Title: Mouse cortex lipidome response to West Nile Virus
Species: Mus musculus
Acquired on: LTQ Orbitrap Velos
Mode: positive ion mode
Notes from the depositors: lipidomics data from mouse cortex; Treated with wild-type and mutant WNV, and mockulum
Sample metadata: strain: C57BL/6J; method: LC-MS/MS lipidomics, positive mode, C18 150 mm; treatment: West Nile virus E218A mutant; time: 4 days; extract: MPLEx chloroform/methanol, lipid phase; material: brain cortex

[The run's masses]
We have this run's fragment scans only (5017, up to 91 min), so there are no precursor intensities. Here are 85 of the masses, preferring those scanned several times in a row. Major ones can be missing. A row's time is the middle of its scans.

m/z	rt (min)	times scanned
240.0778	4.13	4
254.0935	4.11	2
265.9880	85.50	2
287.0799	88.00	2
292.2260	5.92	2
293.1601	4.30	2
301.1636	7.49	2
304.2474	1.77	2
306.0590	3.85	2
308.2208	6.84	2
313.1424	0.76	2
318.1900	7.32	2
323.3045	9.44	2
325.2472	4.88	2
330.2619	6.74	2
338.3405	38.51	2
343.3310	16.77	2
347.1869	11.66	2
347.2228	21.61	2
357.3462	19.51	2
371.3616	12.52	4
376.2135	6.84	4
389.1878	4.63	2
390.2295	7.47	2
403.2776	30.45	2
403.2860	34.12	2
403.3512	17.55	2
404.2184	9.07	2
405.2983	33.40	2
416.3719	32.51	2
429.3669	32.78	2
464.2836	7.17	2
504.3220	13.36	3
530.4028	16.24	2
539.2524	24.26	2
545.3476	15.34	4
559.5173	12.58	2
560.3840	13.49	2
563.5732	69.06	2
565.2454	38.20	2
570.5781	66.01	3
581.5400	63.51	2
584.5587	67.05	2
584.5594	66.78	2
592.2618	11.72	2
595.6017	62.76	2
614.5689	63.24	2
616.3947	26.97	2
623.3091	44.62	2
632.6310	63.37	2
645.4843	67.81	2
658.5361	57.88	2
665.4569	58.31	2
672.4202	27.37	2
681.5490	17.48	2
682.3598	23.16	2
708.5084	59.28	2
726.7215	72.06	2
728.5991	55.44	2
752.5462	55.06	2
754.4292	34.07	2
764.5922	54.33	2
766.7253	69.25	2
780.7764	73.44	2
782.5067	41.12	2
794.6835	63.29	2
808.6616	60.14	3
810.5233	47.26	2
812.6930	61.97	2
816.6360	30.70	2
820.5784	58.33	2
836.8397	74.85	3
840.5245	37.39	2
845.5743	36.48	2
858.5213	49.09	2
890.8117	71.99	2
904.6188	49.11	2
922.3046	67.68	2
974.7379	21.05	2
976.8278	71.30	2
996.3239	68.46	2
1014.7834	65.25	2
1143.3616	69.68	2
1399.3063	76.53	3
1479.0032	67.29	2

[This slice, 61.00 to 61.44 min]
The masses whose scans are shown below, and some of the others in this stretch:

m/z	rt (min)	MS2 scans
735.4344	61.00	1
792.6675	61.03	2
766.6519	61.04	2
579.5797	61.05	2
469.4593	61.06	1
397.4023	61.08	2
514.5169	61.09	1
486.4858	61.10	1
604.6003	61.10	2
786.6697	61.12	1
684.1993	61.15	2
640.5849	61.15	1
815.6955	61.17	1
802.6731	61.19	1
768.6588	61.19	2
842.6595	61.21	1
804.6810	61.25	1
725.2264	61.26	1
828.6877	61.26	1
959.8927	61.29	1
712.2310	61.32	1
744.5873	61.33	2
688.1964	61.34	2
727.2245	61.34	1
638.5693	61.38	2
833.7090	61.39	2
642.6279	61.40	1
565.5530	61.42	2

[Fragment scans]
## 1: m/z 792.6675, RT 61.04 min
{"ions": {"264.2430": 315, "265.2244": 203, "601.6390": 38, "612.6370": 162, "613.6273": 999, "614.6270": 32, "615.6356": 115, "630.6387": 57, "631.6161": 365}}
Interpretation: A weak lead: HexCer 42:2;O2, C48H91NO8, [M+H-H2O]+. A better scan would help confirm this. (p = 0.65).
Annotated peaks:
613.6273 = C43H81O+
631.6161 = C46H79+

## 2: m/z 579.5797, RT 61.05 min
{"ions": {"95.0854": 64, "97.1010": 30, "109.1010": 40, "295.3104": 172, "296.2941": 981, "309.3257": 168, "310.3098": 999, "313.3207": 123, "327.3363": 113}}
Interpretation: Likely N-[2-(heptadecanoylamino)ethyl]octadecanamide, CCCCCCCCCCCCCCCCCC(=O)NCCNC(=O)CCCCCCCCCCCCCCCC or a close isomer (C37H74N2O2, [M+H]+). (p = 0.74). Class: Fatty Acyls.
Annotated peaks:
95.0854 = C7H11+
295.3104 = C19H39N2+
296.2941 = C19H38NO+
309.3257 = C20H41N2+
310.3098 = C20H40NO+
313.3207 = C19H41N2O+
327.3363 = C20H43N2O+

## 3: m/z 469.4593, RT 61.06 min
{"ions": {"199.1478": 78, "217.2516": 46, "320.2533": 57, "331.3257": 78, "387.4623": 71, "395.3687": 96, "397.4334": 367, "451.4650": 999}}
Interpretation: Tentative composition C30H61O3+. A better scan would help confirm this.

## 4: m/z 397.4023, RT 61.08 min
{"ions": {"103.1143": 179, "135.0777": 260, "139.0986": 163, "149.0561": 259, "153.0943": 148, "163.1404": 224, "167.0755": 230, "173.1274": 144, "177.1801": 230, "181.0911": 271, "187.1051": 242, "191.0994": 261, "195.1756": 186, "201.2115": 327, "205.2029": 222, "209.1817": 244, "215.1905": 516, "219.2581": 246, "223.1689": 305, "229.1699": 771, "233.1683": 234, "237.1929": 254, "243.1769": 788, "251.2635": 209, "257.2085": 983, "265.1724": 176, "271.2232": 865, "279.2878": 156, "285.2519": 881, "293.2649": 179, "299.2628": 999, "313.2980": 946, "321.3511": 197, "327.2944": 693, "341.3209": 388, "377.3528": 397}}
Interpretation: Tentative composition C26H53O2+. Much of the strong signal is not assigned to this ion.

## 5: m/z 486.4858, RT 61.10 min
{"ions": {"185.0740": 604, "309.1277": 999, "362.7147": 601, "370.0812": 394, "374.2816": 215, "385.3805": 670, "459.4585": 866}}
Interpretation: Tentative composition C30H64NO3+.

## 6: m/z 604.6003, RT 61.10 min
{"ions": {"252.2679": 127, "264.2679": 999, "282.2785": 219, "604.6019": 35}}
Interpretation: Composition C40H78NO2+; not identified further. (p = 1.00).
Annotated peaks:
252.2679 = C17H34N+
264.2679 = C18H34N+
282.2785 = C18H36NO+
604.6019 = C40H78NO2+ precursor

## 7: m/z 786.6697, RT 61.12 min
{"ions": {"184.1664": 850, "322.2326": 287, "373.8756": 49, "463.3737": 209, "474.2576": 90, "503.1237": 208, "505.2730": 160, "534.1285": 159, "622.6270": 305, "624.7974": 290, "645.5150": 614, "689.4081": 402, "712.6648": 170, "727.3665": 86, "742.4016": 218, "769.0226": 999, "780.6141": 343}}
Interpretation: Tentative composition C46H90NO8+. What was isolated is the M+2 isotope of that ion.

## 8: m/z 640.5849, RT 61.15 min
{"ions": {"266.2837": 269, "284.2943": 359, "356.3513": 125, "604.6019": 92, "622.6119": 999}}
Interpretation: Composition C39H78NO5+; not identified further. Much of the strong signal is not assigned to this ion.

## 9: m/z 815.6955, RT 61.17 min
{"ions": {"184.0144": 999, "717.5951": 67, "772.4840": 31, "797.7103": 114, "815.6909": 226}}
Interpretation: Tentative composition C47H96N2O6P+.

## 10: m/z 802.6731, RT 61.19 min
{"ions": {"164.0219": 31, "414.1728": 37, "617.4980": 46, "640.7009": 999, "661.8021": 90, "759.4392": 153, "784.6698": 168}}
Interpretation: Tentative composition C46H92NO9+.

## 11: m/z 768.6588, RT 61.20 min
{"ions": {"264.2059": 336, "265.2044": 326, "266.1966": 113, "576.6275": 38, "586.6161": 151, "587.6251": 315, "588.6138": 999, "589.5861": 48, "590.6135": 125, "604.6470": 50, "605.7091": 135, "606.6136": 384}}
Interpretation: Tentative composition C46H88NO7+. What was isolated is the M+2 isotope of that ion.

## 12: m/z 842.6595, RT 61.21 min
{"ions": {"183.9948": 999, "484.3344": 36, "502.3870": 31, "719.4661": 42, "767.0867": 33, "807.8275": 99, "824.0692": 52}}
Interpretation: A weak lead: PC 40:2, C48H92NO8P, [M+H]+. (p = 0.57)

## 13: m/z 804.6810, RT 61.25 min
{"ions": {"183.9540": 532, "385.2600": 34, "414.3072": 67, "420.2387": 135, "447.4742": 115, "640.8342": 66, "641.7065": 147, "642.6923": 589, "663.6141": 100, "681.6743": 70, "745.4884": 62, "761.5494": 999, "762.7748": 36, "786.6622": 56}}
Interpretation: Tentative composition C46H95NO7P+. A better scan would help confirm this.

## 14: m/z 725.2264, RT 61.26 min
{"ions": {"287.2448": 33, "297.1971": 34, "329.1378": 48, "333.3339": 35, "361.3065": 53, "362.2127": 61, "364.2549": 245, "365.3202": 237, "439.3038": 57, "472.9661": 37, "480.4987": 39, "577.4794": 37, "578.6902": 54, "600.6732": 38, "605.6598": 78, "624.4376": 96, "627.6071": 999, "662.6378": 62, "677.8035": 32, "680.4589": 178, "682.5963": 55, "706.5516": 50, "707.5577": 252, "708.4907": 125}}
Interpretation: Tentative composition C33H41O18+. A better scan would help confirm this. Much of the strong signal is not assigned to this ion.

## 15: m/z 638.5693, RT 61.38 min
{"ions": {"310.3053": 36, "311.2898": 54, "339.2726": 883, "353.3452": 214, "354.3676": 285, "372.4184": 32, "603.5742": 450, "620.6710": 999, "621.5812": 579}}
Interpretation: Tentative composition C39H76NO5+. A better scan would help confirm this. Much of the strong signal is not assigned to this ion.

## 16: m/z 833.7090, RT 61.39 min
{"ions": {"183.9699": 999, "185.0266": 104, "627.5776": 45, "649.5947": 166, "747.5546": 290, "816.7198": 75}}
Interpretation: Tentative composition C47H98N2O7P+. A better scan would help confirm this.

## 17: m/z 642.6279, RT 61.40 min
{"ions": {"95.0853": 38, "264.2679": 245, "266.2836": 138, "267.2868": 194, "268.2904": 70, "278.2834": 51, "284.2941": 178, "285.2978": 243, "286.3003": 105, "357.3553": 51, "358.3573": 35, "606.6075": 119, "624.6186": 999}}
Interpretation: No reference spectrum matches. Tentative formulas, best first: C40H85NO2P+, score 0.09. Mass differences fit H2O to 624.6186, 2 H2O to 606.6075.

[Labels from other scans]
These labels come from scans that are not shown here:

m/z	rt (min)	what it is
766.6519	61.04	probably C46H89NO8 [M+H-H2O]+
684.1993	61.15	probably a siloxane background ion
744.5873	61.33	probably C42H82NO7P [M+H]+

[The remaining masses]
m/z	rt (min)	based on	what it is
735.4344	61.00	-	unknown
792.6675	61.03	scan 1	tentatively HexCer 42:2;O2, C48H91NO8 [M+H-H2O]+
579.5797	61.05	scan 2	likely N-[2-(heptadecanoylamino)ethyl]octadecanamide or an isomer, C37H74N2O2 [M+H]+, usually a lab contaminant
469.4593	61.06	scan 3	tentatively C30H61O3+
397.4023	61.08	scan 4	tentatively C26H53O2+ (the spectrum may be mixed)
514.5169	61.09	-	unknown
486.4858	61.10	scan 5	tentatively C30H64NO3+
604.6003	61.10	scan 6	C40H78NO2+
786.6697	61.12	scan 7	perhaps an isotope peak of C46H90NO8+
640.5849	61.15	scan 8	probably C39H78NO5+ (the spectrum may be mixed)
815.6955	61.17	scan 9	tentatively C47H96N2O6P+
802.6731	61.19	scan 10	tentatively C46H92NO9+
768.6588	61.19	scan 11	perhaps an isotope peak of C46H88NO7+
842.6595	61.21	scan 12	tentatively PC 40:2, C48H92NO8P [M+H]+
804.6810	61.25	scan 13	tentatively C46H95NO7P+
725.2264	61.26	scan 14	tentatively C33H41O18+ (the spectrum may be mixed)
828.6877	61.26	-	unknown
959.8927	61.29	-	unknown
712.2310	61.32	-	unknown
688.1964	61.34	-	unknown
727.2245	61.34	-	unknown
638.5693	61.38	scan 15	tentatively C39H76NO5+ (the spectrum may be mixed)
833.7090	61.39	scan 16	tentatively C47H98N2O7P+
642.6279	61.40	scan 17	unknown
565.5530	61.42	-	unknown